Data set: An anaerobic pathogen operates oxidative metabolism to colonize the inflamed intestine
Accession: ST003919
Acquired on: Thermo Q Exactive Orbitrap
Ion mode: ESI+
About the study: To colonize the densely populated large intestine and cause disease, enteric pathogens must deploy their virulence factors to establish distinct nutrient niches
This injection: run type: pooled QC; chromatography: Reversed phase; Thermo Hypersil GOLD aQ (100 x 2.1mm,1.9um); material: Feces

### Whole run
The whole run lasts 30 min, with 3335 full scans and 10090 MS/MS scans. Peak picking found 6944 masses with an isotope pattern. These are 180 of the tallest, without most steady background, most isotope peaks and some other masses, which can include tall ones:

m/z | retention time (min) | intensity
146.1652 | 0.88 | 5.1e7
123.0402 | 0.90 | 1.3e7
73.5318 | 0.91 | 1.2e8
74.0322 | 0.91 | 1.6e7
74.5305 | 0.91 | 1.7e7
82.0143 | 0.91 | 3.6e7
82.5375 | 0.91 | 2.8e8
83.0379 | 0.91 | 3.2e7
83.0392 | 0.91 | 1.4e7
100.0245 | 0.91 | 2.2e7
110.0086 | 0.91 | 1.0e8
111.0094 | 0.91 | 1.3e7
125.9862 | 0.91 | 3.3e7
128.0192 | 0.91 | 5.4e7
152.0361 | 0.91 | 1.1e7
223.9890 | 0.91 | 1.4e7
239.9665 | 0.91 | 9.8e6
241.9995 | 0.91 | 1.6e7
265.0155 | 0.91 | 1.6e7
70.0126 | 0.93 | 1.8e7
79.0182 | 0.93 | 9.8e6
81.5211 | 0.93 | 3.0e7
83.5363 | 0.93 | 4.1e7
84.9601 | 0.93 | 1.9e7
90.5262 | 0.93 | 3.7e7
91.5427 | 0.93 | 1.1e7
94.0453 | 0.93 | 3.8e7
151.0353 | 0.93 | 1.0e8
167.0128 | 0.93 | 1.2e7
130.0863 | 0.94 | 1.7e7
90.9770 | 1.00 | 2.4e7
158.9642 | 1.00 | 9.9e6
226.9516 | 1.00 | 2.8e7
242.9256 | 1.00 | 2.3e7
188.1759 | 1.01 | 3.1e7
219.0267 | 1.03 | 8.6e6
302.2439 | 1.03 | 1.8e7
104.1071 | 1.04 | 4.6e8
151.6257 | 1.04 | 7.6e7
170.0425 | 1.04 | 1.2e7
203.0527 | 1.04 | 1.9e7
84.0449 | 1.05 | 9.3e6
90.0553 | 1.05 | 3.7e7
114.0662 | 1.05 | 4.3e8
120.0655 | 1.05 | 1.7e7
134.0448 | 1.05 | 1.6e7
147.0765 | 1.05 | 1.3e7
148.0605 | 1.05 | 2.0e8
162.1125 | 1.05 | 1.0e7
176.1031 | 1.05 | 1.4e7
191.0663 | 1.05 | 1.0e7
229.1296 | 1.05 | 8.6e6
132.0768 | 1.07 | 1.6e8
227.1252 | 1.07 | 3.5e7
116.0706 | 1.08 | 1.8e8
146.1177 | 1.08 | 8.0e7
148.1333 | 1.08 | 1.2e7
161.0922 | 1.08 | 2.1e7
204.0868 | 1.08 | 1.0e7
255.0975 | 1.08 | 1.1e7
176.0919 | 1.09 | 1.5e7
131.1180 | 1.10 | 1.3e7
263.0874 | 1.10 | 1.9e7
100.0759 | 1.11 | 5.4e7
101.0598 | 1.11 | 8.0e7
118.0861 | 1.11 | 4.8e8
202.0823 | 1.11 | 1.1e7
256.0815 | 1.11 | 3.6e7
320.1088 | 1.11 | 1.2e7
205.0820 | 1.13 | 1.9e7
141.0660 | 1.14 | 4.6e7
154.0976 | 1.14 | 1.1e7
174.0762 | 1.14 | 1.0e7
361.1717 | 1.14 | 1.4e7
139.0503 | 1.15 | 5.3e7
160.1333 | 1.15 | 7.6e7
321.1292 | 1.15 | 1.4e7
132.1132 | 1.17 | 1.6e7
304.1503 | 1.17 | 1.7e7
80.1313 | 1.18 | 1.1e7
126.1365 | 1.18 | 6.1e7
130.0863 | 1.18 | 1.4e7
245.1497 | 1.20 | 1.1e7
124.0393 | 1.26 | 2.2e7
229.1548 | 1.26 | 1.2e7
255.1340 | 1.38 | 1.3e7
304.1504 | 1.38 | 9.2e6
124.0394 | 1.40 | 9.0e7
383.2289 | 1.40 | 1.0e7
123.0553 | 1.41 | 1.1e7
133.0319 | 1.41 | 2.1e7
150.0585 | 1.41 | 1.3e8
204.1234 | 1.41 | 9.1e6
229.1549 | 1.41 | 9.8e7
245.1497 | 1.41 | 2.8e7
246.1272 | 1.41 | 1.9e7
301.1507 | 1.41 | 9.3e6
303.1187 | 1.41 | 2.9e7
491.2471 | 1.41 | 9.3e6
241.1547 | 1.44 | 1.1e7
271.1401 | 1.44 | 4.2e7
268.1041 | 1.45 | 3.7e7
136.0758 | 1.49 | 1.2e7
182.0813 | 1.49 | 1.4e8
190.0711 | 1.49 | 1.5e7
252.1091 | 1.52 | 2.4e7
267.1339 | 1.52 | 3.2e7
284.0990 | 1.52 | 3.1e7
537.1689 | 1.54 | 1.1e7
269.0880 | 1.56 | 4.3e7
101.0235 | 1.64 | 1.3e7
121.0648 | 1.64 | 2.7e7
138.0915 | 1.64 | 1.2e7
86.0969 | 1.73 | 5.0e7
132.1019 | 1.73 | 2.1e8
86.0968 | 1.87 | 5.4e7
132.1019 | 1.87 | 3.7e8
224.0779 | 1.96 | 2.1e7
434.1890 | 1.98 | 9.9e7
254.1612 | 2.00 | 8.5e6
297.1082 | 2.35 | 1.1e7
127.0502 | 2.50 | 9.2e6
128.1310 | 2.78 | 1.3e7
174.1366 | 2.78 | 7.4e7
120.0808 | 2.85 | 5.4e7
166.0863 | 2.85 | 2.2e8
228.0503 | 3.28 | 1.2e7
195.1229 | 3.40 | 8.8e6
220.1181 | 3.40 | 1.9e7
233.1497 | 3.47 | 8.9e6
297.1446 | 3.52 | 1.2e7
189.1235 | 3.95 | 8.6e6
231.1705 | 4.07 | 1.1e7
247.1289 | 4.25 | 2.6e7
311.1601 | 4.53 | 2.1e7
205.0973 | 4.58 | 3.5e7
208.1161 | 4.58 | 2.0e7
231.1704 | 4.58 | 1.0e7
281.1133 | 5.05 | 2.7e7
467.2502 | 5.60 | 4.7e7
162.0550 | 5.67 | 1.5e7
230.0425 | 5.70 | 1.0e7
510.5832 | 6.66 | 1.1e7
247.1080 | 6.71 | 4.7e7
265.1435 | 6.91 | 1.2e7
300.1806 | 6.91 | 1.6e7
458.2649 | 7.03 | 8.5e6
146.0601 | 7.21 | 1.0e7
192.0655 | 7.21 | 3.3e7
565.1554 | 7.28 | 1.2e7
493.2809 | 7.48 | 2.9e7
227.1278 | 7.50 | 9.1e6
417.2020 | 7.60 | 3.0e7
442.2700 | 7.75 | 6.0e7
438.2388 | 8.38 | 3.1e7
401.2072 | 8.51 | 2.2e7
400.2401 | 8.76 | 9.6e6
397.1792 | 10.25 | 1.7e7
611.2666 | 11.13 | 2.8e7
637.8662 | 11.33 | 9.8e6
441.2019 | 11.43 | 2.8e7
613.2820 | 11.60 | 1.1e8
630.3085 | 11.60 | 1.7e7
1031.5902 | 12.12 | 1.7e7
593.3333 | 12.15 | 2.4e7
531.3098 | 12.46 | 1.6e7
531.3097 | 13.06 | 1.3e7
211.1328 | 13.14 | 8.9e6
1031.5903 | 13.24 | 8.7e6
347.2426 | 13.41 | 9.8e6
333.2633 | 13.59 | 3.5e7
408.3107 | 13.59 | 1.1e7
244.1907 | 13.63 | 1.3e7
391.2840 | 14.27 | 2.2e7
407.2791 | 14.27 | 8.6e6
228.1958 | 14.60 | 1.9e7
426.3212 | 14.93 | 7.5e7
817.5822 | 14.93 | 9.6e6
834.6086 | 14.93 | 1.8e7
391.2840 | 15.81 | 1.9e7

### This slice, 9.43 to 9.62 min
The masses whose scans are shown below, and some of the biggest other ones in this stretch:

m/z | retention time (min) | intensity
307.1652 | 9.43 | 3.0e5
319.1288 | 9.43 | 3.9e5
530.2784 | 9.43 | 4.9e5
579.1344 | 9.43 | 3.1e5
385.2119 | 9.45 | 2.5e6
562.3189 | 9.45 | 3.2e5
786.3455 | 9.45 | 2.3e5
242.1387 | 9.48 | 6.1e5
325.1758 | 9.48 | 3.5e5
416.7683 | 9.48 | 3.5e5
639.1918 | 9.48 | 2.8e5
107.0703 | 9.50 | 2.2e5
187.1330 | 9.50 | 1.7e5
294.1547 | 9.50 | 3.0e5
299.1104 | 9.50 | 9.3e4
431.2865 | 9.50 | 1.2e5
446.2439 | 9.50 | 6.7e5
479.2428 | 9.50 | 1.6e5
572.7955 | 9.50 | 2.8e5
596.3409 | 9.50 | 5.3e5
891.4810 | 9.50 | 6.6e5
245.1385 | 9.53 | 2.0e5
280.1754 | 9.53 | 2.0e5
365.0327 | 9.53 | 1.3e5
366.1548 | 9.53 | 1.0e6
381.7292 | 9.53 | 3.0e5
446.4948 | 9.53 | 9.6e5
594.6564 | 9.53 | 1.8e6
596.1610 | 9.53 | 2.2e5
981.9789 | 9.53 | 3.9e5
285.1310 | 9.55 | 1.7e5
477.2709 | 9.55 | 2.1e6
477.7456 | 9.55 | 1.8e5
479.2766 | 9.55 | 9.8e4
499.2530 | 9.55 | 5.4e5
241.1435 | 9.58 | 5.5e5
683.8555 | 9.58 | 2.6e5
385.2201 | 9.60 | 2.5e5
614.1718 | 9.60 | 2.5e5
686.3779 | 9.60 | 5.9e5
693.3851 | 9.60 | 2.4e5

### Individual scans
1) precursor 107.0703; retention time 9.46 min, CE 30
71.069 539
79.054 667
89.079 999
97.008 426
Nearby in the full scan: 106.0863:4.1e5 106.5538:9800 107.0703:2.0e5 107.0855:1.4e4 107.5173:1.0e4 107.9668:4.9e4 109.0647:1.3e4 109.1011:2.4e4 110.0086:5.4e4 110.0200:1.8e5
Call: Tentative composition C4H11O3+. A better scan would help confirm this. Some main peaks are unassigned, so the spectrum may be mixed.

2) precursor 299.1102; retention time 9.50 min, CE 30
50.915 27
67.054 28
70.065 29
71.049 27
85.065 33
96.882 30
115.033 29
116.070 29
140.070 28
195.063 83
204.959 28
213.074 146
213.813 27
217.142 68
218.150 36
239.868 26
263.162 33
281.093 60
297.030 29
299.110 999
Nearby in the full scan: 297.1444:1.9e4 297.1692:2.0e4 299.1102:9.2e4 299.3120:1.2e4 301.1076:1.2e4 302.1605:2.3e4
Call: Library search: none. No confident formula. Fragments with one fitting formula: 116.070 C5H10NO2+, 85.065 C5H9O+, 71.049 C4H7O+, 70.065 C4H8N+, 67.054 C5H7+. Possible markers: 70.065 (proline immonium).

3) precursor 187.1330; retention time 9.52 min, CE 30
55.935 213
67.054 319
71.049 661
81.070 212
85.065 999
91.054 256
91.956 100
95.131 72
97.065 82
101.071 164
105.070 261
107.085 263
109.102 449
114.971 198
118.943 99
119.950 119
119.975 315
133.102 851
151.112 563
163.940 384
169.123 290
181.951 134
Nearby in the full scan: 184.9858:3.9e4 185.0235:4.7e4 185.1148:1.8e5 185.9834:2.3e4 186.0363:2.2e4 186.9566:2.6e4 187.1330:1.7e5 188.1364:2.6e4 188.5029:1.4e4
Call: Composition C10H19O3+; not identified further. (p = 0.94).
Assigned peaks:
- 67.054 = C5H7+
- 71.049 = C4H7O+
- 81.070 = C6H9+
- 85.065 = C5H9O+
- 91.054 = C7H7+
- 97.065 = C6H9O+
- 105.070 = C8H9+
- 107.085 = C8H11+
- 109.102 = C8H13+
- 133.102 = C10H13+
- 151.112 = C10H15O+
- 169.123 = C10H17O2+

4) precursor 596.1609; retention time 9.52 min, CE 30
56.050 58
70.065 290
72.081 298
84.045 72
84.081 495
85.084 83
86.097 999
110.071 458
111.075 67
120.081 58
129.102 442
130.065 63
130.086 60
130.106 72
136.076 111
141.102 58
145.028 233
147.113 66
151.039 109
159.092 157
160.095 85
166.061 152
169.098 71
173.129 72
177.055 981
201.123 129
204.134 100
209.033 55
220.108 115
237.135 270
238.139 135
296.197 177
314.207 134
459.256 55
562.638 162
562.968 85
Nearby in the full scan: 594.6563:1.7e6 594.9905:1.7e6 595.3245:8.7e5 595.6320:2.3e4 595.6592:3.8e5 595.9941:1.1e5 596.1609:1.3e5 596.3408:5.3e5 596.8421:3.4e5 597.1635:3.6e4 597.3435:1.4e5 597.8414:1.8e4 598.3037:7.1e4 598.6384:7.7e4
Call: Tentative composition C26H30NO15+. (p = 0.63) The spectrum may be mixed.
Assigned peaks:
- 145.028 = C9H5O2+
- 151.039 = C8H7O3+
- 177.055 = C10H9O3+

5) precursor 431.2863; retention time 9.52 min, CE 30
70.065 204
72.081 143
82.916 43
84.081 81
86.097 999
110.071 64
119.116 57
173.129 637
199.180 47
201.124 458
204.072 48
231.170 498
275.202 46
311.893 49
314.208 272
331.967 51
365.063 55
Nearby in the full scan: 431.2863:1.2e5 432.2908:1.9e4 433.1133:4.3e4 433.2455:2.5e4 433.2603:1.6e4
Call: Likely formula C20H38N4O6 ([M+H]+, ion C20H39N4O6+). (p = 0.98).
Assigned peaks:
- 70.065 = C4H8N+
- 72.081 = C4H10N+
- 84.081 = C5H10N+
- 86.097 = C5H12N+
- 110.071 = C5H8N3+
- 173.129 = C8H17N2O2+
- 199.180 = C11H23N2O+
- 201.124 = C9H17N2O3+
- 231.170 = C11H23N2O3+
- 314.208 = C15H28N3O4+

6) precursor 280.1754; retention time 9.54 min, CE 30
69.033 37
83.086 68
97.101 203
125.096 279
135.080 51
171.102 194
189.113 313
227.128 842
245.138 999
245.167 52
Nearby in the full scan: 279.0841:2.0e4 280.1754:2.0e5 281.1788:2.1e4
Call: Likely formula C12H22O6 ([M+NH4]+, ion C12H26NO6+). (p = 0.98).
Assigned peaks:
- 83.086 = C6H11+
- 97.101 = C7H13+
- 125.096 = C8H13O+
- 135.080 = C9H11O+
- 171.102 = C9H15O3+
- 189.113 = C9H17O4+
- 227.128 = C12H19O4+
- 245.138 = C12H21O5+

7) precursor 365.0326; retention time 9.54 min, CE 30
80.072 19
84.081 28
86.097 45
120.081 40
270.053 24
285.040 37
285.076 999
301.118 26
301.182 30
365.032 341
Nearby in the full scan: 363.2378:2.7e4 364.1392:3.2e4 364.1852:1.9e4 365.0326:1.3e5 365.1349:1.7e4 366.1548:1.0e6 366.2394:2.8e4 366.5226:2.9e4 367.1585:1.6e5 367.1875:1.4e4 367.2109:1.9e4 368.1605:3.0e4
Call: Likely formula C16H12O8S ([M+H]+, ion C16H13O8S+). (p = 0.96). Class: Isoflavonoids.
Structure candidates for C16H12O8S [M+H]+, most likely first:
- COc1ccc(-c2coc3cc(O)ccc3c2=O)cc1OS(=O)(=O)O (in silico) (6%)
- COc1cc(-c2coc3cc(O)ccc3c2=O)ccc1OS(=O)(=O)O (in silico) (4%)
- COc1ccc(-c2coc3cc(OS(=O)(=O)O)ccc3c2=O)cc1O (in silico) (3%)
- something else (87%)
Assigned peaks:
- 285.076 = C16H13O5+
- 365.032 = C16H13O8S+ precursor

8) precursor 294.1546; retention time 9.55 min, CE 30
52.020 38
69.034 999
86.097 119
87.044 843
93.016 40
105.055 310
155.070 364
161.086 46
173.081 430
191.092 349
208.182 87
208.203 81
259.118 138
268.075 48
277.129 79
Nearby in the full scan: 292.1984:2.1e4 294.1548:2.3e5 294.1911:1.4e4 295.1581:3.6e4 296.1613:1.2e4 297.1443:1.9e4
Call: Composition C12H24NO7+; not identified further. (p = 1.00).
Assigned peaks:
- 69.034 = C4H5O+
- 87.044 = C4H7O2+
- 105.055 = C4H9O3+
- 155.070 = C8H11O3+
- 173.081 = C8H13O4+
- 191.092 = C8H15O5+
- 259.118 = C12H19O6+
- 277.129 = C12H21O7+

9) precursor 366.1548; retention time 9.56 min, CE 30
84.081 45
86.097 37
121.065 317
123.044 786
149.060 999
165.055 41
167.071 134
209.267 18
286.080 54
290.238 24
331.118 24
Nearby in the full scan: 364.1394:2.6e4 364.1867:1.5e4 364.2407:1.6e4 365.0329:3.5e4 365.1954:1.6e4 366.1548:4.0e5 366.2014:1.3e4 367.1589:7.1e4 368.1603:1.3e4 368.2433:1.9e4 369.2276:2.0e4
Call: Composition C18H24NO7+; not identified further. (p = 0.98).
Assigned peaks:
- 121.065 = C8H9O+
- 123.044 = C7H7O2+
- 149.060 = C9H9O2+
- 165.055 = C9H9O3+
- 167.071 = C9H11O3+

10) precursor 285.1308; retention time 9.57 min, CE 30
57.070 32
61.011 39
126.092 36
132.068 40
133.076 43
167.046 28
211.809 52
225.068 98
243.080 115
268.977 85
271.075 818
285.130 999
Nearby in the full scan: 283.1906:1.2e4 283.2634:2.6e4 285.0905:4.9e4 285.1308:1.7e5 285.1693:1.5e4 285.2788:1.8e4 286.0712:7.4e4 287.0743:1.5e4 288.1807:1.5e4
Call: Elutes with scan 6, and the two masses fit one molecule, C12H22O6, as [M+NH4]+ there and [M+Na]+ here. The ion is then C12H22NaO6+.

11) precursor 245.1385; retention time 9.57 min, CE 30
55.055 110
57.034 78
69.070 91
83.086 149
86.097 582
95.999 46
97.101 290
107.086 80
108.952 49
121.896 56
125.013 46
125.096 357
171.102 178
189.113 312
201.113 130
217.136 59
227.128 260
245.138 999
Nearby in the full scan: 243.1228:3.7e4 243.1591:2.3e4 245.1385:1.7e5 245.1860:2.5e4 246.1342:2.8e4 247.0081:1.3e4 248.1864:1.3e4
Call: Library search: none. No confident formula. Precursor loses H2O to 227.128, C6H10O5 to 83.086. Fragments with one fitting formula: 171.102 C9H15O3+, 125.096 C8H13O+, 107.086 C8H11+, 97.101 C7H13+, 86.097 C5H12N+, 83.086 C6H11+, 69.070 C5H9+, 57.034 C3H5O+, 55.055 C4H7+. Possible markers: 86.097 (leucine or isoleucine immonium).

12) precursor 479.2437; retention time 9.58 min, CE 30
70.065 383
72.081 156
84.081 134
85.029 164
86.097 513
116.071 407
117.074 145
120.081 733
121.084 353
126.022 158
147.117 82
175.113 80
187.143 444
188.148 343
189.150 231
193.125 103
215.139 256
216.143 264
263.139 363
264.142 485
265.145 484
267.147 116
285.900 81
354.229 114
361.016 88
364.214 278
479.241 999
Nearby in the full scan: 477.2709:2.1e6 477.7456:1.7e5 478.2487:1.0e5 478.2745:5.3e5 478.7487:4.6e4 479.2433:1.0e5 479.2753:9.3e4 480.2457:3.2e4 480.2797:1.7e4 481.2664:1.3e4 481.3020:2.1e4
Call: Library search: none. No confident formula. Fragments with one fitting formula: 147.117 C11H15+, 120.081 C8H10N+, 116.071 C5H10NO2+, 86.097 C5H12N+, 85.029 C4H5O2+, 84.081 C5H10N+, 72.081 C4H10N+, 70.065 C4H8N+. Possible markers: 120.081 (phenylalanine immonium), 86.097 (leucine or isoleucine immonium), 84.081 (lysine or pipecolate immonium). The spectrum may be mixed.

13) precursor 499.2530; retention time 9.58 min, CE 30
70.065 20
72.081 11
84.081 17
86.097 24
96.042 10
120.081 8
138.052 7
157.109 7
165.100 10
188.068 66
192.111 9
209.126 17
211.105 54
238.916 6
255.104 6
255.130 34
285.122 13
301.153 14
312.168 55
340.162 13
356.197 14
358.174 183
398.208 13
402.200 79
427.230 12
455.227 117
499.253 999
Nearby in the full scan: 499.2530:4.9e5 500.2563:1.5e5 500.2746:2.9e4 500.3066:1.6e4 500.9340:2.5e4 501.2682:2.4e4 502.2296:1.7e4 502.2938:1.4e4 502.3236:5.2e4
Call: Likely formula C24H36N4O6 ([M+Na]+, ion C24H36N4NaO6+). (p = 0.93).
Structure candidates for C24H36N4O6 [M+Na]+, most likely first:
- CCC(C)C(N)C(=O)NC(C(=O)NC(Cc1ccccc1)C(=O)N1CCCC1C(=O)O)C(C)O (in silico) (10%)
- CCC(C)C(NC(=O)C(N)C(C)O)C(=O)NC(Cc1ccccc1)C(=O)N1CCCC1C(=O)O (in silico) (4%)
- something else (86%)
Assigned peaks:
- 70.065 = C4H8N+
- 72.081 = C4H10N+
- 84.081 = C5H10N+
- 86.097 = C5H12N+
- 96.042 = C3H7NNaO+
- 120.081 = C8H10N+
- 165.100 = C7H14N2NaO+
- 188.068 = C9H11NNaO2+
- 192.111 = C8H15N3NaO+
- 209.126 = C9H18N2NaO2+
- 211.105 = C8H16N2NaO3+
- 255.130 = C7H19N4O6+
- 285.122 = C14H18N2NaO3+
- 301.153 = C15H22N2NaO3+
- 312.168 = C16H23N3NaO2+
- 356.197 = C20H26N3O3+
- 358.174 = C17H25N3NaO4+
- 398.208 = C22H28N3O4+
- 402.200 = C19H29N3NaO5+
- 427.230 = C21H32N4NaO4+
- 455.227 = C22H32N4NaO5+
- 499.253 = C24H36N4NaO6+ precursor

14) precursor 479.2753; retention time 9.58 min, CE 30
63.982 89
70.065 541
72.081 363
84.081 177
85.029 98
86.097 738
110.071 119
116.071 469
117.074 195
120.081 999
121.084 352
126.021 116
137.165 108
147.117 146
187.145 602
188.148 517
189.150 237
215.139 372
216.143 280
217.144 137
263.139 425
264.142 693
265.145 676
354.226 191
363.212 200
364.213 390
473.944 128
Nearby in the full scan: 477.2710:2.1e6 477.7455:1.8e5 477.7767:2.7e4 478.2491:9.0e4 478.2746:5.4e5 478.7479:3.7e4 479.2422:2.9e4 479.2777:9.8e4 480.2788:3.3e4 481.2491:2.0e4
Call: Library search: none. No confident formula. Fragments with one fitting formula: 147.117 C11H15+, 120.081 C8H10N+, 116.071 C5H10NO2+, 110.071 C5H8N3+, 86.097 C5H12N+, 85.029 C4H5O2+, 84.081 C5H10N+, 72.081 C4H10N+, 70.065 C4H8N+. Possible markers: 120.081 (phenylalanine immonium), 86.097 (leucine or isoleucine immonium), 84.081 (lysine or pipecolate immonium).

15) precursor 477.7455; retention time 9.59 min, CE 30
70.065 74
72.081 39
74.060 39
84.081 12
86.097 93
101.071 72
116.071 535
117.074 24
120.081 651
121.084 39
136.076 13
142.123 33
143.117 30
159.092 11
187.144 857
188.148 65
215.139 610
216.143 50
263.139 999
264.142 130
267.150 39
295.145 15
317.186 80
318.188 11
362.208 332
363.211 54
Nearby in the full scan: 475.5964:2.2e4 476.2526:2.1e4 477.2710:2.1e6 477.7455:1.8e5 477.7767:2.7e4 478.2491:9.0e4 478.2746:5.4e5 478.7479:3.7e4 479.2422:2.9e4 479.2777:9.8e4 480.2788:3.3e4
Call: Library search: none. No confident formula. Fragments with one fitting formula: 120.081 C8H10N+, 116.071 C5H10NO2+, 101.071 C4H9N2O+, 86.097 C5H12N+, 70.065 C4H8N+. Possible markers: 120.081 (phenylalanine immonium). The spectrum may be mixed.

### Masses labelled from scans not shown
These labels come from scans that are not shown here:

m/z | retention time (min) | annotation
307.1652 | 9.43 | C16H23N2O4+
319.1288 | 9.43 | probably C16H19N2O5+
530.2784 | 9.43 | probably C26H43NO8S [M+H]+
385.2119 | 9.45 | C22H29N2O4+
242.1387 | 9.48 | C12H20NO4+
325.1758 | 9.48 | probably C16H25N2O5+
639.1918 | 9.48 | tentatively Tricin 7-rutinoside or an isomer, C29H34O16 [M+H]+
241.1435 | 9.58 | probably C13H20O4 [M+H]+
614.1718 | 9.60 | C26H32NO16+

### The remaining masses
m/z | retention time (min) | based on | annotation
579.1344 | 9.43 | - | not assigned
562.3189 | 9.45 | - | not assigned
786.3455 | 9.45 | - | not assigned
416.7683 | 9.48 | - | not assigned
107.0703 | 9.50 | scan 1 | tentatively C4H11O3+ (the spectrum may be mixed)
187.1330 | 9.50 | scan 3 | C10H19O3+
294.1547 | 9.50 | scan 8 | C12H24NO7+
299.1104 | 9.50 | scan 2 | not assigned
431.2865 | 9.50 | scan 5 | probably C20H38N4O6 [M+H]+
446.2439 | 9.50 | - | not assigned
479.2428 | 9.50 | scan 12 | not assigned
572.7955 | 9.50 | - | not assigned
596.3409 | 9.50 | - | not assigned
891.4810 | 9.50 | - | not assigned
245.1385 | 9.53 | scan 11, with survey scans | probably an isotope peak of 242.1387
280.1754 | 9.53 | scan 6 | probably C12H22O6 [M+NH4]+
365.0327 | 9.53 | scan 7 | probably C16H12O8S [M+H]+
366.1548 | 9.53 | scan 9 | C18H24NO7+
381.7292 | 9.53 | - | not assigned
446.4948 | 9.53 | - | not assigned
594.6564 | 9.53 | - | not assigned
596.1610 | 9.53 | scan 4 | tentatively C26H30NO15+ (the spectrum may be mixed)
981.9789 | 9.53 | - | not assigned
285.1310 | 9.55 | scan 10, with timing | probably [M+Na]+ of the molecule that gives 280.1754 (C12H22O6)
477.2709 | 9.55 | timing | probably [M+H]+ of the molecule that gives 499.2530 (C24H36N4O6)
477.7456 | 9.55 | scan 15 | not assigned
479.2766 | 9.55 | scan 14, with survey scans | probably an isotope peak of 477.2709
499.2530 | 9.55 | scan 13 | probably C24H36N4O6 [M+Na]+
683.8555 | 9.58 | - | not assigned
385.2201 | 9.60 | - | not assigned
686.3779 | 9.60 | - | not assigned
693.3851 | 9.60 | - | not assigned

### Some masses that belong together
- At 9.53 min, 2 masses probably come from one molecule, C12H22O6: 280.1754 [M+NH4]+ and 285.1310 [M+Na]+.
- At 9.55 min, 2 masses probably come from one molecule, C24H36N4O6: 499.2530 [M+Na]+ and 477.2709 [M+H]+.